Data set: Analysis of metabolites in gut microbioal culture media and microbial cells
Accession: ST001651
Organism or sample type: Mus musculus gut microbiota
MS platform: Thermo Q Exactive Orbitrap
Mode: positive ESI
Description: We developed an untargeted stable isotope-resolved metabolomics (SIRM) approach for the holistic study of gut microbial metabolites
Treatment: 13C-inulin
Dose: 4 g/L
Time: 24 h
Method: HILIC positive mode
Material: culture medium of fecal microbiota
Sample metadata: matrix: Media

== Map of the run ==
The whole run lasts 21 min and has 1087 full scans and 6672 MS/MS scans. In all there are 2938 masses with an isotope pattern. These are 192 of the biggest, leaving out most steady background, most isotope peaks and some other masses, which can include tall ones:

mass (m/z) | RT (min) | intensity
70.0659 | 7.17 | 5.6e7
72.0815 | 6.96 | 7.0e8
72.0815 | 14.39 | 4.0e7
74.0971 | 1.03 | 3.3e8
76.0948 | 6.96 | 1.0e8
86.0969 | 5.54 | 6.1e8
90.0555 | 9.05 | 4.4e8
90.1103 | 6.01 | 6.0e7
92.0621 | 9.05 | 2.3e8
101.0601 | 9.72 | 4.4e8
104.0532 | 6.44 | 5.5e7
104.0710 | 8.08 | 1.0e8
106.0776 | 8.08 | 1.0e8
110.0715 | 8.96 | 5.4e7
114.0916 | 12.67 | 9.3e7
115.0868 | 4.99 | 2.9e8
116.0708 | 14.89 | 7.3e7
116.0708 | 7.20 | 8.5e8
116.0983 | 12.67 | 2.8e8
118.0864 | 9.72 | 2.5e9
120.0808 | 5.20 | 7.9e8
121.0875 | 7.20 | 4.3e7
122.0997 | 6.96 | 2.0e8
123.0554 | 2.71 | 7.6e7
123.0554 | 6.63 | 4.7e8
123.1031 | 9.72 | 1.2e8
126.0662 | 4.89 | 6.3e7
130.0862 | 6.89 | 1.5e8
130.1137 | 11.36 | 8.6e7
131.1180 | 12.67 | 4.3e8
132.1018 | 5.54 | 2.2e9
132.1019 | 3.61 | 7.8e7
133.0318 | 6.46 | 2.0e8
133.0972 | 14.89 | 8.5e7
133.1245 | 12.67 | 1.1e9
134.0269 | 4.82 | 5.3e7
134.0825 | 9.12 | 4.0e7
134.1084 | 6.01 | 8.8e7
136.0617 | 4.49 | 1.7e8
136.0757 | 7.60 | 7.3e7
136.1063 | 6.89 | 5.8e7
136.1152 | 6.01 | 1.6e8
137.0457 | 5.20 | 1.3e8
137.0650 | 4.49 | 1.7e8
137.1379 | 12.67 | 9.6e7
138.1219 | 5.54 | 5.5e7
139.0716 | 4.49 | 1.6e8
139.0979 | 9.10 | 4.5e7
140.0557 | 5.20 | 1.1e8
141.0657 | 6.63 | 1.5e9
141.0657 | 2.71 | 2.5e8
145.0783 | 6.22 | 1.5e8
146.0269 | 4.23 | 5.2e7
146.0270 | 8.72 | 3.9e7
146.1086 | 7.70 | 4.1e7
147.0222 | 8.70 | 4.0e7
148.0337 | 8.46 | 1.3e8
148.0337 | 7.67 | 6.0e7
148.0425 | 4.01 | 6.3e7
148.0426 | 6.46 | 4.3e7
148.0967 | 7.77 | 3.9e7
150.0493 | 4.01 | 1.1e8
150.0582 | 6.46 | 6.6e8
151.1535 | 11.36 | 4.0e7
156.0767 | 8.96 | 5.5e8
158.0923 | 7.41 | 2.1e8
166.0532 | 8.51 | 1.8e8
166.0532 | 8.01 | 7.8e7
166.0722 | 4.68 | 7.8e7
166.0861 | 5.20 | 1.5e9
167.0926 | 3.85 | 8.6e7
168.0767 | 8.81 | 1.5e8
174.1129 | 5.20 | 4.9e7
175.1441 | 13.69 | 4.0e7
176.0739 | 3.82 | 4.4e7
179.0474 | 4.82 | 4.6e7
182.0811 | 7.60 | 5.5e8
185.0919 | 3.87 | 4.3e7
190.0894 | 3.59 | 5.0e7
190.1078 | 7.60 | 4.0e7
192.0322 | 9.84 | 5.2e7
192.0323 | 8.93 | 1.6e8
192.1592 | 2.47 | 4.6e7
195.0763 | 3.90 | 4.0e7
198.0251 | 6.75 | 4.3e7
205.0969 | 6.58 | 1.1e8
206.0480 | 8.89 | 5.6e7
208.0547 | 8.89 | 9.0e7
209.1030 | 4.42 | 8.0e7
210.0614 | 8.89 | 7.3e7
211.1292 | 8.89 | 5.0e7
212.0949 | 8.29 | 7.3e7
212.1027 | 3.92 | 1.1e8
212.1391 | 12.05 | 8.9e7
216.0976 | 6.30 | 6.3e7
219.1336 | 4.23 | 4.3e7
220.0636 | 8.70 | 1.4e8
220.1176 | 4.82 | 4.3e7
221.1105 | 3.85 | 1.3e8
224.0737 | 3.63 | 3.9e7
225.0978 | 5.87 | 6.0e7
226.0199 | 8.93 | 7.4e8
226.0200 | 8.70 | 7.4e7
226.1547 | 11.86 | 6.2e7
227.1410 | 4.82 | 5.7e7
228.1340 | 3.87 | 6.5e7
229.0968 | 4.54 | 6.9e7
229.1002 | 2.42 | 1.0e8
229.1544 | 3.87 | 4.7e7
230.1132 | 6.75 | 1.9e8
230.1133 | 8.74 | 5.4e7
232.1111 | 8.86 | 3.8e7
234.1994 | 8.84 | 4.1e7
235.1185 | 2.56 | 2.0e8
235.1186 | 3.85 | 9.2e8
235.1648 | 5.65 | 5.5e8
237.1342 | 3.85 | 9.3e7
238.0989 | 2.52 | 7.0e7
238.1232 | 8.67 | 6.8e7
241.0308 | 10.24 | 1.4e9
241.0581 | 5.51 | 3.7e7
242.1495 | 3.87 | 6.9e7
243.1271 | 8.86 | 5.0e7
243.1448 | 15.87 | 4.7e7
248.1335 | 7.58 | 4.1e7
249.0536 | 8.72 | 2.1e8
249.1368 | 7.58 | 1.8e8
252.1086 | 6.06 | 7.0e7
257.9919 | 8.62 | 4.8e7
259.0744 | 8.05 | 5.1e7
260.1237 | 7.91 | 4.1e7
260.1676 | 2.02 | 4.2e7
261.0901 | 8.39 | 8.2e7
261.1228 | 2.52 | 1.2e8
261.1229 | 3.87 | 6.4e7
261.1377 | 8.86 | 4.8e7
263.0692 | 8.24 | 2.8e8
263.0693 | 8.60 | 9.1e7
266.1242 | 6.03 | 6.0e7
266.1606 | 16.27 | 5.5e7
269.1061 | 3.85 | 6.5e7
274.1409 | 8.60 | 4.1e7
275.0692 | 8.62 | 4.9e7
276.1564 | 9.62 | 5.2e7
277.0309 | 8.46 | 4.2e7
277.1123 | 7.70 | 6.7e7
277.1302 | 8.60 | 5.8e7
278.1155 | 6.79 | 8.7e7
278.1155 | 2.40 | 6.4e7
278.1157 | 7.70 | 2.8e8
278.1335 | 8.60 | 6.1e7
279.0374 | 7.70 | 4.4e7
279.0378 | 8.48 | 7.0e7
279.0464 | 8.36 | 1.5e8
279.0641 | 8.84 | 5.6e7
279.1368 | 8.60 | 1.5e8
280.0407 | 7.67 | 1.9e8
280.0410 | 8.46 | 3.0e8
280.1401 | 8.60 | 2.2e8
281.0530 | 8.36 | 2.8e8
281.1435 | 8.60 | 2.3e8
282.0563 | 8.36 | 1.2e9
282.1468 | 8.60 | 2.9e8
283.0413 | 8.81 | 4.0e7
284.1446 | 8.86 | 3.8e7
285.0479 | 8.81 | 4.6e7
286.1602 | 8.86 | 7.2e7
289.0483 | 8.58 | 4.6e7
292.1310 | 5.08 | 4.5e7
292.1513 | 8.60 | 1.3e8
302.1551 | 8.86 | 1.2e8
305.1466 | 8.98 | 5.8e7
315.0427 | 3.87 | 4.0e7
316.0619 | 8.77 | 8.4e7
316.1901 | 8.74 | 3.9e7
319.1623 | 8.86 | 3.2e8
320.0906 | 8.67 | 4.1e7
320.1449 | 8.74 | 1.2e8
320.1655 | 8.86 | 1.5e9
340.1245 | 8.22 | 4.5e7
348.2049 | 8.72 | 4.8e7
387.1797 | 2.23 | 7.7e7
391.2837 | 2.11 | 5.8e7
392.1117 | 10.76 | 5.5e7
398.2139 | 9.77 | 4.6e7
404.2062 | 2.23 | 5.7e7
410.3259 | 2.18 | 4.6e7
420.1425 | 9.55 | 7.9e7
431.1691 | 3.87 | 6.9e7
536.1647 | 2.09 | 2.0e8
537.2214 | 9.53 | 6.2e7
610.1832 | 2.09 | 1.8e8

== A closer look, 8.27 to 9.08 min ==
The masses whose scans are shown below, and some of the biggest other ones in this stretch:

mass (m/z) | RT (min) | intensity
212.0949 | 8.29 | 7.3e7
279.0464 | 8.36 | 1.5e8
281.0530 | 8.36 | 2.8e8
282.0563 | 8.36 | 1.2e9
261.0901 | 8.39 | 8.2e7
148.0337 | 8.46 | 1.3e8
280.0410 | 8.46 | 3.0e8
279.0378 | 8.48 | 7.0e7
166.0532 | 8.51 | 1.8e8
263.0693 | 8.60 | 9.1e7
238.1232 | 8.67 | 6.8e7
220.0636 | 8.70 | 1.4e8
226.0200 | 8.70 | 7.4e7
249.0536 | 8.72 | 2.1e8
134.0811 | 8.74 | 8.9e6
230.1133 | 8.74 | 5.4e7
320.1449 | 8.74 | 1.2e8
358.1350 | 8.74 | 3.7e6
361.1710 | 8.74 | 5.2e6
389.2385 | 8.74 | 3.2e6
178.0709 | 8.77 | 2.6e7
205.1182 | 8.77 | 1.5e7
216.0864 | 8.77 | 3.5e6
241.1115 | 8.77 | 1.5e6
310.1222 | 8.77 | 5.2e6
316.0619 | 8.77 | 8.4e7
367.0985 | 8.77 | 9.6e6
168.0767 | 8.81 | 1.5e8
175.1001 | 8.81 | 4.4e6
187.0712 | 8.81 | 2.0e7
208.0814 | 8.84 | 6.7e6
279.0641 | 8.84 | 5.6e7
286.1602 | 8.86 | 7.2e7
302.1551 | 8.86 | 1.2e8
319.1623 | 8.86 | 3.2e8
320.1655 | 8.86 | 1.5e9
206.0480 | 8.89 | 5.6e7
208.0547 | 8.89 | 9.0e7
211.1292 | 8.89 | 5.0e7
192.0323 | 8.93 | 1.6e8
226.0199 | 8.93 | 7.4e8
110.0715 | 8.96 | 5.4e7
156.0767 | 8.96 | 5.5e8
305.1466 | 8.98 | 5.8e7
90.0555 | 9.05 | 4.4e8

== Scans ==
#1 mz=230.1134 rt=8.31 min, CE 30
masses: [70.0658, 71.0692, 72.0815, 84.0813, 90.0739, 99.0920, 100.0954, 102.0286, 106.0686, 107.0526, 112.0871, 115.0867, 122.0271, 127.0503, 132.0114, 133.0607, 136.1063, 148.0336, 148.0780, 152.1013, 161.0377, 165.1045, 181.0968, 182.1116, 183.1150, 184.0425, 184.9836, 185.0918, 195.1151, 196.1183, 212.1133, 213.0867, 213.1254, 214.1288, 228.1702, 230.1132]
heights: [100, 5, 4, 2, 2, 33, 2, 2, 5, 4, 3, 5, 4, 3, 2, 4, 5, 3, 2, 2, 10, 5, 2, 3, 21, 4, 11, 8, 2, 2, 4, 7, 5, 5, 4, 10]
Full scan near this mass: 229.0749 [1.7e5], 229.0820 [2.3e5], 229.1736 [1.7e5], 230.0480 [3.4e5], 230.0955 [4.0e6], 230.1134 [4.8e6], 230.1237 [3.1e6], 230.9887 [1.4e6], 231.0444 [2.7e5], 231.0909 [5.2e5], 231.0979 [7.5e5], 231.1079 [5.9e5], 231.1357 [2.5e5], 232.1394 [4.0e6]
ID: C9H16N3O4+; most likely C9H15N3O4 as [M+H]+. No structure assigned. This scan alone may not settle the call. Estimated probability 0.93. The spectrum may be mixed.
Possible structures for C9H15N3O4 [M+H]+ (probability):
- prolylasparagine, NC(=O)CC(NC(=O)C1CCCN1)C(=O)O, p=17%
- none of these, p=83%
Annotated peaks:
- 70.0658 = C4H8N+
- 72.0815 = C4H10N+
- 99.0920 = C5H11N2+
- 115.0867 = C5H11N2O+
- 133.0607 = C4H9N2O3+ (loss of C5H7NO)
- 185.0918 = C8H13N2O3+ (loss of CH3NO)
- 213.0867 = C9H13N2O4+ (loss of NH3)
- 230.1132 = C9H16N3O4+ precursor

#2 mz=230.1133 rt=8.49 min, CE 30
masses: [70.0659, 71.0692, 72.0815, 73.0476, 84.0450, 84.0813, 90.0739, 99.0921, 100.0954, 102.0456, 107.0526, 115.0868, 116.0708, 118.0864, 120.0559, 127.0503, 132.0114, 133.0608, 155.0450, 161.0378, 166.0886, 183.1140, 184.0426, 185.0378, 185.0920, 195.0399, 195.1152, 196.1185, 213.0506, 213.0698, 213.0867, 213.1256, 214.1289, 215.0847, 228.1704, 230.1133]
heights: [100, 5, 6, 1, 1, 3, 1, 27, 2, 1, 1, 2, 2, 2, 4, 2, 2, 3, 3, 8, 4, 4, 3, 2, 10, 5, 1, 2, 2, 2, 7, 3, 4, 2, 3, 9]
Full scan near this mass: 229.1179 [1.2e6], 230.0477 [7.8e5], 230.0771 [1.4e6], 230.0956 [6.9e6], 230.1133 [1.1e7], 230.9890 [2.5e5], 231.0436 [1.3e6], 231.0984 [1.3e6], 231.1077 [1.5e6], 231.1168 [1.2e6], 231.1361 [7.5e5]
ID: C9H16N3O4+; most likely C9H15N3O4 as [M+H]+. No structure assigned. Estimated probability 0.97.
Possible structures for C9H15N3O4 [M+H]+ (probability):
- prolylasparagine, NC(=O)CC(NC(=O)C1CCCN1)C(=O)O, p=18%
- none of these, p=82%
Annotated peaks:
- 70.0659 = C4H8N+
- 72.0815 = C4H10N+
- 99.0921 = C5H11N2+
- 185.0920 = C8H13N2O3+ (loss of CH3NO)
- 213.0867 = C9H13N2O4+ (loss of NH3)
- 230.1133 = C9H16N3O4+ precursor

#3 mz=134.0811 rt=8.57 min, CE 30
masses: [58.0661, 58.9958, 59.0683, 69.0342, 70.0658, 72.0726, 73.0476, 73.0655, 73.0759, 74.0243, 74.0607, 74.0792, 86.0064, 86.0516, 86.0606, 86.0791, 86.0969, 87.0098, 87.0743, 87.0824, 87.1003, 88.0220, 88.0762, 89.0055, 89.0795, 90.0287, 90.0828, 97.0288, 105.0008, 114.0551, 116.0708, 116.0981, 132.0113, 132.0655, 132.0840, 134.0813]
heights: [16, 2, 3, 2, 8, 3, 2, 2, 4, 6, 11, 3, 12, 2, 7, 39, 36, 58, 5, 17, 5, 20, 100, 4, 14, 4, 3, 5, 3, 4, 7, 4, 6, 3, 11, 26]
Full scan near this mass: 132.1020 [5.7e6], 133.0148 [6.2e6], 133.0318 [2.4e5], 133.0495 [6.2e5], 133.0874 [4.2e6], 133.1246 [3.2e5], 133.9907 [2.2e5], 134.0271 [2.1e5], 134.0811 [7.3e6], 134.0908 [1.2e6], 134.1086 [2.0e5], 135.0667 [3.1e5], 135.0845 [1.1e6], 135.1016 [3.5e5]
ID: Ion formula probably C5H12NO3+. This ion alone may not settle the call.

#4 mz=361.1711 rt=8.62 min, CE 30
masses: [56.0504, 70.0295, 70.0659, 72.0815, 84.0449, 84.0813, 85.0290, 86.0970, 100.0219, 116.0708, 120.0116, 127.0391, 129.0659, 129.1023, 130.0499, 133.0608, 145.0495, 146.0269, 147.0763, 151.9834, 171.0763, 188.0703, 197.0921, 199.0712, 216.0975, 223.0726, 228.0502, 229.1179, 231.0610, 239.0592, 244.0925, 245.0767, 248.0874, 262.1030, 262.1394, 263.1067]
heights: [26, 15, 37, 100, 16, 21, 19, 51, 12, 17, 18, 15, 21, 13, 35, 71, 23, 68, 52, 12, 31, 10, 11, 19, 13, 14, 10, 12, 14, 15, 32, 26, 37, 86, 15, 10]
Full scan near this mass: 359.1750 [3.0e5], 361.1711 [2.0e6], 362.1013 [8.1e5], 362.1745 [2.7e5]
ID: The ion is C14H25N4O7+. This ion alone may not settle the call. Estimated probability 0.90.
Annotated peaks:
- 56.0504 = C3H6N+
- 70.0295 = C3H4NO+
- 70.0659 = C4H8N+
- 72.0815 = C4H10N+
- 84.0449 = C4H6NO+
- 84.0813 = C5H10N+
- 85.0290 = C4H5O2+
- 86.0970 = C5H12N+
- 116.0708 = C5H10NO2+
- 127.0391 = C6H7O3+
- 129.0659 = C5H9N2O2+
- 129.1023 = C6H13N2O+
- 130.0499 = C5H8NO3+
- 133.0608 = C4H9N2O3+
- 145.0495 = C6H9O4+
- 147.0763 = C5H11N2O3+
- 151.9834 = C2H2NO7+
- 171.0763 = C7H11N2O3+
- 188.0703 = C11H10NO2+
- 197.0921 = C9H13N2O3+
- 199.0712 = C8H11N2O4+
- 216.0975 = C8H14N3O4+
- 228.0502 = C9H10NO6+
- 229.1179 = C10H17N2O4+
- 231.0610 = C8H11N2O6+
- 244.0925 = C9H14N3O5+
- 245.0767 = C9H13N2O6+
- 248.0874 = C8H14N3O6+
- 262.1030 = C9H16N3O6+ (loss of C5H9NO)
- 262.1394 = C10H20N3O5+ (loss of C4H5NO2)

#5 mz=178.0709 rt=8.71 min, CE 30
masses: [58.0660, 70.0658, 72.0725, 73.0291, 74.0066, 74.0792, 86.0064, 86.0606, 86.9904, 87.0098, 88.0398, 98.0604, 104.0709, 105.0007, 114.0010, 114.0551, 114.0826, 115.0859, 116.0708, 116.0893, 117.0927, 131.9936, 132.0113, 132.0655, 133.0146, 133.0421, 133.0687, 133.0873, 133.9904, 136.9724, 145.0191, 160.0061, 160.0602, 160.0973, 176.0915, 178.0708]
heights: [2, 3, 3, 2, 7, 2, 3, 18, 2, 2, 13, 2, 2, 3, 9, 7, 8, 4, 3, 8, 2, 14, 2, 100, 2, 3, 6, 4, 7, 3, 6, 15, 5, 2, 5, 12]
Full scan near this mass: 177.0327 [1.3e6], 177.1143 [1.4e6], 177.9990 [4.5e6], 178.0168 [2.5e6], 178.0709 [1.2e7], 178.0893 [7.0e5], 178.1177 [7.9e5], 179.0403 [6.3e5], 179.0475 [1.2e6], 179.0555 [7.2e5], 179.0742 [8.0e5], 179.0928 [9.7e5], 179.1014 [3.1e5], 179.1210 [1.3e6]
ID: C6H12NO5+; most likely C6H11NO5 as [M+H]+. No structure assigned. Estimated probability 0.96. Likely class: Carboxylic acids and derivatives.
Possible structures for C6H11NO5 [M+H]+ (probability):
- 2-(carboxymethylamino)-3-hydroxybutanoic acid, CC(O)C(NCC(=O)O)C(=O)O, p=12%
- none of these, p=88%
Annotated peaks:
- 86.0606 = C4H8NO+ (loss of C2H4O4)
- 88.0398 = C3H6NO2+ (loss of C3H6O3)
- 114.0551 = C5H8NO2+ (loss of CH2O2 + H2O)
- 132.0655 = C5H10NO3+ (loss of CH2O2)
- 160.0602 = C6H10NO4+ (loss of H2O)
- 178.0708 = C6H12NO5+ precursor

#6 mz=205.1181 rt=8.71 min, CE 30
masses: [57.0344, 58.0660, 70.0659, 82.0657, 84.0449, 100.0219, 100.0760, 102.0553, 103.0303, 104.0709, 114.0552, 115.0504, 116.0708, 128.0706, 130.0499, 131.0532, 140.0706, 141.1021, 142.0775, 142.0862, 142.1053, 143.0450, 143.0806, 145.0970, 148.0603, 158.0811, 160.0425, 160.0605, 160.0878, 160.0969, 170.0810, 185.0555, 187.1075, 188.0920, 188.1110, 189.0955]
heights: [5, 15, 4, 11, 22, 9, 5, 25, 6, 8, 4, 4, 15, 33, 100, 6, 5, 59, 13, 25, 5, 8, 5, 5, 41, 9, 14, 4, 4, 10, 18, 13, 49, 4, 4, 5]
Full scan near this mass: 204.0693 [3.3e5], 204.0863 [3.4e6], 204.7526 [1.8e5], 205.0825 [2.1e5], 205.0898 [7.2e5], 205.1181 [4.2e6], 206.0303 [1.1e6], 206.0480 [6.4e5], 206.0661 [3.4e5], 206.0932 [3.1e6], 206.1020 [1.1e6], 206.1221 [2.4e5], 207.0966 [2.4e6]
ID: C8H17N2O4+; most likely C8H16N2O4 as [M+H]+. No structure assigned. Estimated probability 0.90. Likely class: Carboxylic acids and derivatives.
Possible structures for C8H16N2O4 [M+H]+ (probability):
- CC(CO)NC(CCC(N)=O)C(=O)O, p=10%
- NCCCNC(CCC(=O)O)C(=O)O, p=8%
- none of these, p=82%
Annotated peaks:
- 57.0344 = C3H5O+
- 58.0660 = C3H8N+
- 82.0657 = C5H8N+
- 84.0449 = C4H6NO+
- 100.0760 = C5H10NO+
- 102.0553 = C4H8NO2+
- 104.0709 = C4H10NO2+
- 115.0504 = C4H7N2O2+ (loss of C4H10O2)
- 116.0708 = C5H10NO2+ (loss of C3H7NO2)
- 128.0706 = C6H10NO2+ (loss of C2H7NO2)
- 130.0499 = C5H8NO3+ (loss of C3H9NO)
- 140.0706 = C7H10NO2+
- 141.1021 = C7H13N2O+ (loss of CH2O2 + H2O)
- 142.0862 = C7H12NO2+ (loss of CH5NO2)
- 143.0450 = C5H7N2O3+
- 145.0970 = C6H13N2O2+ (loss of C2H4O2)
- 148.0603 = C5H10NO4+ (loss of C3H7N)
- 158.0811 = C7H12NO3+ (loss of CH5NO)
- 160.0969 = C7H14NO3+ (loss of CH3NO)
- 170.0810 = C8H12NO3+ (loss of H2O + NH3)
- 187.1075 = C8H15N2O3+ (loss of H2O)
- 188.0920 = C8H14NO4+ (loss of NH3)

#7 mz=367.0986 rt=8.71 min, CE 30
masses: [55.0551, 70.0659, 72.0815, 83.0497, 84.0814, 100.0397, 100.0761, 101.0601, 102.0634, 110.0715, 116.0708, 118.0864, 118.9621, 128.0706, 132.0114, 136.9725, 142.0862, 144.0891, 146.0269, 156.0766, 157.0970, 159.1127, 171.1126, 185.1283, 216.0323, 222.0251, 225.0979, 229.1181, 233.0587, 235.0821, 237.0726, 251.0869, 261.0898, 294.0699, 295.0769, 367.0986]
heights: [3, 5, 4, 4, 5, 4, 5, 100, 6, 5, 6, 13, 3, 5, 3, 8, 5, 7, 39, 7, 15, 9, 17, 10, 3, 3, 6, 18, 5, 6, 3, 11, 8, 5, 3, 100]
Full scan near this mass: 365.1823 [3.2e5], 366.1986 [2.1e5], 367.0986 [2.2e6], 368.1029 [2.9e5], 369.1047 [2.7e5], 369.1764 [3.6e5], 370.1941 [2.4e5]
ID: Low-mass fragments fit 156.0766 C6H10N3O2+, 118.0864 C5H12NO2+, 116.0708 C5H10NO2+, 101.0601 C5H9O2+, 70.0659 C4H8N+.

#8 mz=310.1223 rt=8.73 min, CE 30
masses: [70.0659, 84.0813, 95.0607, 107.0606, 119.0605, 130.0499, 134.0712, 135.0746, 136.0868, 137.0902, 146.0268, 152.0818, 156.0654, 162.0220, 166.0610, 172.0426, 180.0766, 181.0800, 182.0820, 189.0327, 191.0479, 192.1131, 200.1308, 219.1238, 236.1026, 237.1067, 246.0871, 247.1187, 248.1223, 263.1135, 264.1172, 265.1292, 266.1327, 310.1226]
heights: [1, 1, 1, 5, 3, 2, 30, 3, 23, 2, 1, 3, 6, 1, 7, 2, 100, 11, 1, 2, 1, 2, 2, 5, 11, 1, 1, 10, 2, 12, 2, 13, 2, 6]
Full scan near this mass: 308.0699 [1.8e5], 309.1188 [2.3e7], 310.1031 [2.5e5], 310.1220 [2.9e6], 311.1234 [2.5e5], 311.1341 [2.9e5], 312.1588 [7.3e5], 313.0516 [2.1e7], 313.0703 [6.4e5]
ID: Ranked ion formulas (unconfirmed): C14H20N3O3S+ 0.72. The first would be C14H19N3O3S as [M+H]+. If C14H20N3O3S+: assigned product ions: 236.1026 C11H14N3O3+, 180.0766 C8H10N3O2+, 166.0610 C7H8N3O2+, 156.0654 C7H10NO3+, 136.0868 C7H10N3+, 134.0712 C7H8N3+, 107.0606 C6H7N2+.

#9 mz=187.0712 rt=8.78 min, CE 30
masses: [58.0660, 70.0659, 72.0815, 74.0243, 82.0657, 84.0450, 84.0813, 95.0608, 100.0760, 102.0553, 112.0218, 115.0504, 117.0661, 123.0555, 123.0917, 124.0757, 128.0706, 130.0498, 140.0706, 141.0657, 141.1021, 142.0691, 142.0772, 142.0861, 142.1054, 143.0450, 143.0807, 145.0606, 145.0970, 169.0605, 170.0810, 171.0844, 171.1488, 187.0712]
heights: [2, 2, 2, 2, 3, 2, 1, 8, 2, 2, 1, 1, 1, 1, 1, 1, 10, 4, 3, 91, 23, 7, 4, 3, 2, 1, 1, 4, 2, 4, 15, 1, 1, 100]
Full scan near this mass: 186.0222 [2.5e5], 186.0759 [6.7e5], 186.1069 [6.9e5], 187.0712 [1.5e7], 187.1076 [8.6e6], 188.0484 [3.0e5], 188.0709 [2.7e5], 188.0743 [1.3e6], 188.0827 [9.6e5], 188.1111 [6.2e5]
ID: C7H11N2O4+; most likely C7H10N2O4 as [M+H]+. No structure assigned. Estimated probability 0.91. Likely class: Carboxylic acids and derivatives.
Annotated peaks:
- 95.0608 = C5H7N2+ (loss of C2H4O4)
- 128.0706 = C6H10NO2+ (loss of CHNO2)
- 130.0498 = C5H8NO3+ (loss of C2H3NO)
- 141.0657 = C6H9N2O2+ (loss of CH2O2)
- 145.0606 = C5H9N2O3+ (loss of C2H2O)
- 169.0605 = C7H9N2O3+ (loss of H2O)
- 187.0712 = C7H11N2O4+ precursor

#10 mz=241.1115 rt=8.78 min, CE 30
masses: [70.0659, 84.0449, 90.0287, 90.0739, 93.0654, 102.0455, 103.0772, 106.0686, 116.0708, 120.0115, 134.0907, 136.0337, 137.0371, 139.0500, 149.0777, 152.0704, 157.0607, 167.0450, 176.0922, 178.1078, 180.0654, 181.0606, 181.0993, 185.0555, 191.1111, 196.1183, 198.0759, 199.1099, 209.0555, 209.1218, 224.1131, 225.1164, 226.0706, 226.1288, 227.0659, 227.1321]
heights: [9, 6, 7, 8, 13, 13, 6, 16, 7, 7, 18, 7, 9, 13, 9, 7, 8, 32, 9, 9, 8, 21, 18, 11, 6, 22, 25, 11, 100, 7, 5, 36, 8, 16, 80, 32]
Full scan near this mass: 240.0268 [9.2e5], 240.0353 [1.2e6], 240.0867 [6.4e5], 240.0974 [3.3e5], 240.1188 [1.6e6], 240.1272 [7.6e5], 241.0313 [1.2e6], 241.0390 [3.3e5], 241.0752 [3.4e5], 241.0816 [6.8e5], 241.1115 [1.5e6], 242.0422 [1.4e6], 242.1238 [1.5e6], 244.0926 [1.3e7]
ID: Low-mass fragments fit 84.0449 C4H6NO+, 70.0659 C4H8N+. The spectrum may be mixed.

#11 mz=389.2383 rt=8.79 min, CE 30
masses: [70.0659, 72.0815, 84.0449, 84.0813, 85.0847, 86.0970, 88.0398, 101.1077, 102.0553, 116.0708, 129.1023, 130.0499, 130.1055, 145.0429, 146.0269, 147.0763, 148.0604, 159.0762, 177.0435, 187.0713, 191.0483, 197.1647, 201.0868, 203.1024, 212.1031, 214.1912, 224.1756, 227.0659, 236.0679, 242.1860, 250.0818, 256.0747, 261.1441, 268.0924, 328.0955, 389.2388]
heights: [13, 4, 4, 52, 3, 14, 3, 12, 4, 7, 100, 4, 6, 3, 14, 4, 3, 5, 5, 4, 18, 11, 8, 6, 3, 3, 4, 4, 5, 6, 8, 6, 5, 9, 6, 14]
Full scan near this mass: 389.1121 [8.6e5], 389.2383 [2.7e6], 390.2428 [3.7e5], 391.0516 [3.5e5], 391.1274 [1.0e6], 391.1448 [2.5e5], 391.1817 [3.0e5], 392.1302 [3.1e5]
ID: C17H33N4O6+; most likely C17H32N4O6 as [M+H]+. No structure assigned. Estimated probability 0.96.
Annotated peaks:
- 70.0659 = C4H8N+
- 84.0449 = C4H6NO+
- 84.0813 = C5H10N+
- 86.0970 = C5H12N+
- 101.1077 = C5H13N2+
- 116.0708 = C5H10NO2+
- 129.1023 = C6H13N2O+
- 130.0499 = C5H8NO3+
- 159.0762 = C6H11N2O3+
- 187.0713 = C7H11N2O4+
- 197.1647 = C11H21N2O+
- 201.0868 = C8H13N2O4+
- 203.1024 = C8H15N2O4+
- 224.1756 = C12H22N3O+
- 242.1860 = C12H24N3O2+
- 261.1441 = C11H21N2O5+
- 389.2388 = C17H33N4O6+ precursor

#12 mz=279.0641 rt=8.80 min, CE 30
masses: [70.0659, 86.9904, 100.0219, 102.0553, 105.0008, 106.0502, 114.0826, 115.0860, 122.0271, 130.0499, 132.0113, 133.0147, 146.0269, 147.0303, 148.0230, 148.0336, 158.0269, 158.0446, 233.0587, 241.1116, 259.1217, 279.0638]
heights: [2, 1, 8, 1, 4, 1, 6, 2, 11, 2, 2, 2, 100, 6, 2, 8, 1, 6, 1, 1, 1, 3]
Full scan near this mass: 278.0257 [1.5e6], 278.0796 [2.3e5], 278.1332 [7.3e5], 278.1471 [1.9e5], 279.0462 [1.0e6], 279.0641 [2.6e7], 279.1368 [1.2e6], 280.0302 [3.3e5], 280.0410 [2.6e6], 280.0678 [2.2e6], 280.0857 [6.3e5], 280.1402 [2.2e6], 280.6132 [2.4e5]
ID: Formula C9H14N2O6S ([M+H]+), rings plus double bonds: 4. No structure assigned.
Annotated peaks:
- 100.0219 = C4H6NS+
- 122.0271 = C3H8NO2S+
- 146.0269 = C5H8NO2S+
- 158.0446 = C6H8NO4+
- 279.0638 = C9H15N2O6S+ precursor

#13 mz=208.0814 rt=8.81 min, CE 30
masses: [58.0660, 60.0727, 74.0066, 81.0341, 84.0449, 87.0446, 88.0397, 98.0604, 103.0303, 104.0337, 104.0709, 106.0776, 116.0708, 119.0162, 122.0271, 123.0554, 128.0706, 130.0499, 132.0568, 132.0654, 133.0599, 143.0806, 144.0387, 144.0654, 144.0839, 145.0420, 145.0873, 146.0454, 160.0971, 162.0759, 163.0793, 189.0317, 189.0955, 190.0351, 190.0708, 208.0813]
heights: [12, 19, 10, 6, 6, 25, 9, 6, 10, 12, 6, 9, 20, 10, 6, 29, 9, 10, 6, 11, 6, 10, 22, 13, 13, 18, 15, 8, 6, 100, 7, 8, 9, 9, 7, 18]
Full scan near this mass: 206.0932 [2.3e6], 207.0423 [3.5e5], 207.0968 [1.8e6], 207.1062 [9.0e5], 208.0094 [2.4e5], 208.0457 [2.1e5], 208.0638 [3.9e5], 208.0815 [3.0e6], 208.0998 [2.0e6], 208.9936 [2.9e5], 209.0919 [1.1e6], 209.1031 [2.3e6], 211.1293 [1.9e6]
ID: C7H14NO6+; most likely C7H13NO6 as [M+H]+. No structure assigned. Estimated probability 0.96.
Annotated peaks:
- 58.0660 = C3H8N+
- 81.0341 = C5H5O+
- 84.0449 = C4H6NO+
- 87.0446 = C4H7O2+
- 88.0397 = C3H6NO2+
- 98.0604 = C5H8NO+
- 104.0337 = C3H6NO3+
- 104.0709 = C4H10NO2+
- 116.0708 = C5H10NO2+ (loss of C2H4O4)
- 128.0706 = C6H10NO2+ (loss of CH4O4)
- 130.0499 = C5H8NO3+ (loss of C2H6O3)
- 132.0654 = C5H10NO3+ (loss of C2H4O3)
- 144.0654 = C6H10NO3+ (loss of CH2O2 + H2O)
- 162.0759 = C6H12NO4+ (loss of CH2O2)
- 190.0708 = C7H12NO5+ (loss of H2O)
- 208.0813 = C7H14NO6+ precursor

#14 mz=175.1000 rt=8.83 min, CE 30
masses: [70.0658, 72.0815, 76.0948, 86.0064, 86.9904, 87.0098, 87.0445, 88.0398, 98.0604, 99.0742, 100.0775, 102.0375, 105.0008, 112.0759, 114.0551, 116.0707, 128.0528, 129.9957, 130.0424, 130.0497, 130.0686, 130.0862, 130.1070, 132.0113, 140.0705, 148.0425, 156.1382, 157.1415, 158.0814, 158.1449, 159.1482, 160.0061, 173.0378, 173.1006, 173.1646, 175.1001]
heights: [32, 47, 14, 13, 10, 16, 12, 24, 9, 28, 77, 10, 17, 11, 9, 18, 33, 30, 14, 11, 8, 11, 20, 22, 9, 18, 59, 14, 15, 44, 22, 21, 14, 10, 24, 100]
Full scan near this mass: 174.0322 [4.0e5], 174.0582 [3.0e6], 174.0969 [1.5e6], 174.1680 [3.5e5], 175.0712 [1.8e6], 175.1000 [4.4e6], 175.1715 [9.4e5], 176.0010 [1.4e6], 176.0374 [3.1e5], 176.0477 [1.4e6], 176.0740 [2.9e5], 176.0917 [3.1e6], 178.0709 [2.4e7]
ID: Mass differences fit C2H7N to 130.0424. Low-mass fragments fit 72.0815 C4H10N+, 70.0658 C4H8N+.

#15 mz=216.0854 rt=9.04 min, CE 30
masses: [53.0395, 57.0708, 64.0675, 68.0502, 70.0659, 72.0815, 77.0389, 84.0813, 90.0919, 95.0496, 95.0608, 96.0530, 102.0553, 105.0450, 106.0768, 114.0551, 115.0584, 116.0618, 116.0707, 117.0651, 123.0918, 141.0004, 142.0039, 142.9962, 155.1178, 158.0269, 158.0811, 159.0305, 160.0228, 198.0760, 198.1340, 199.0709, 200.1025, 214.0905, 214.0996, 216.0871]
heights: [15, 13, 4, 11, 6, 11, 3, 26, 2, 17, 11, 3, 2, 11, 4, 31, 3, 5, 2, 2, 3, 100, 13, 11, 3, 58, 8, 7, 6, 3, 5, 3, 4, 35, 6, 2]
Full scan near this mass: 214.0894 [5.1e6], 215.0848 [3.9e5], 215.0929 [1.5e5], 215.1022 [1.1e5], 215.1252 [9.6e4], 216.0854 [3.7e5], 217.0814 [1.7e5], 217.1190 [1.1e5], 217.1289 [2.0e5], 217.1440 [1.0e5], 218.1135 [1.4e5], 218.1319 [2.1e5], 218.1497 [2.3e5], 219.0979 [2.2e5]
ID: Ion formula probably C9H14NO5+. This spectrum alone may not be enough to confirm it. Some main peaks are unassigned, so the spectrum may be mixed.

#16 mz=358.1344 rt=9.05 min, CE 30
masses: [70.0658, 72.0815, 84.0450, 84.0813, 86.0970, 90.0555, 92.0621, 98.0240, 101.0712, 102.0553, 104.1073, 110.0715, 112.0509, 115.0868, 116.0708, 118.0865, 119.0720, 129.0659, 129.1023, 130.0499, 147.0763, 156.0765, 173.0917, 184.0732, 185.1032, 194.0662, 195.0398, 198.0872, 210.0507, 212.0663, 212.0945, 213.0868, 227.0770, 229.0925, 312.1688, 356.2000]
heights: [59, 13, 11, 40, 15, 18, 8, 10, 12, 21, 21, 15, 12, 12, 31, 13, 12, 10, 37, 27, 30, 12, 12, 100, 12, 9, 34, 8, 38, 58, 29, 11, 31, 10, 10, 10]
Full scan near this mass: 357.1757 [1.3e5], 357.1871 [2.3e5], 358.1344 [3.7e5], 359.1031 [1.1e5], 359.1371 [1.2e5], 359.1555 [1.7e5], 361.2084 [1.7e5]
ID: Mass differences fit C5H7NO3 to 229.0925. Low-mass fragments fit 173.0917 C7H13N2O3+, 156.0765 C6H10N3O2+, 147.0763 C5H11N2O3+, 130.0499 C5H8NO3+, 129.0659 C5H9N2O2+, 118.0865 C5H12NO2+, 116.0708 C5H10NO2+, 115.0868 C5H11N2O+, 110.0715 C5H8N3+, 104.1073 C5H14NO+, 102.0553 C4H8NO2+, 101.0712 C4H9N2O+, 98.0240 C4H4NO2+, 90.0555 C3H8NO2+, 86.0970 C5H12N+, 84.0813 C5H10N+, 84.0450 C4H6NO+, 72.0815 C4H10N+, 70.0658 C4H8N+.

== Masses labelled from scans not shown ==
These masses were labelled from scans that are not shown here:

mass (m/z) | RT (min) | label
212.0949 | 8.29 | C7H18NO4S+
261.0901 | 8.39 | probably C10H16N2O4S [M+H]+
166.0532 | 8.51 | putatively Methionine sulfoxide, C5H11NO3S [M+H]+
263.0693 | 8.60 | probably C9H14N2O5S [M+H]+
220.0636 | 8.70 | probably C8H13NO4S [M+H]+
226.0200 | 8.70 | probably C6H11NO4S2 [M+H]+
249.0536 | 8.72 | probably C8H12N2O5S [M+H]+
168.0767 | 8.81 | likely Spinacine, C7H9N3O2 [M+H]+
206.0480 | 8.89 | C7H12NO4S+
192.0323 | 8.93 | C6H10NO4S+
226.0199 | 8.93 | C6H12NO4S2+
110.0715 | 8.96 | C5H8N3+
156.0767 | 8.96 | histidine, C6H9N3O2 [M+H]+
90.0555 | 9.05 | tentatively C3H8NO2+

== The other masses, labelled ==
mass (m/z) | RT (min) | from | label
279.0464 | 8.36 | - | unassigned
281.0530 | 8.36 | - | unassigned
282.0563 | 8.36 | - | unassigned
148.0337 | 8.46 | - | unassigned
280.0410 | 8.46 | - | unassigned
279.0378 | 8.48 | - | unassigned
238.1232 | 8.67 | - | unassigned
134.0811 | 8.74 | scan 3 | tentatively C5H12NO3+
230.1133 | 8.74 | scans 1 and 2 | probably C9H15N3O4 [M+H]+ (the spectrum may be mixed)
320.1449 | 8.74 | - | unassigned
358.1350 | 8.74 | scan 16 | unassigned
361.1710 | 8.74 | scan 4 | probably C14H25N4O7+
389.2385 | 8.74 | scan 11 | probably C17H32N4O6 [M+H]+
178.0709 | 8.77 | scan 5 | probably C6H11NO5 [M+H]+
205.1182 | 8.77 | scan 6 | probably C8H16N2O4 [M+H]+
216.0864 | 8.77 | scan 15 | tentatively C9H14NO5+ (the spectrum may be mixed)
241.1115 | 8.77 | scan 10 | unassigned
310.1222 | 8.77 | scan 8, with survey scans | probably an isotope peak of 309.1188
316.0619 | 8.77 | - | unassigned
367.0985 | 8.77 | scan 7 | unassigned
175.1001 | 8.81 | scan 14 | unassigned
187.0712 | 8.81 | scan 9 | probably C7H10N2O4 [M+H]+
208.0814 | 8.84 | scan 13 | probably C7H13NO6 [M+H]+
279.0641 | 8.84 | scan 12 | probably C9H14N2O6S [M+H]+
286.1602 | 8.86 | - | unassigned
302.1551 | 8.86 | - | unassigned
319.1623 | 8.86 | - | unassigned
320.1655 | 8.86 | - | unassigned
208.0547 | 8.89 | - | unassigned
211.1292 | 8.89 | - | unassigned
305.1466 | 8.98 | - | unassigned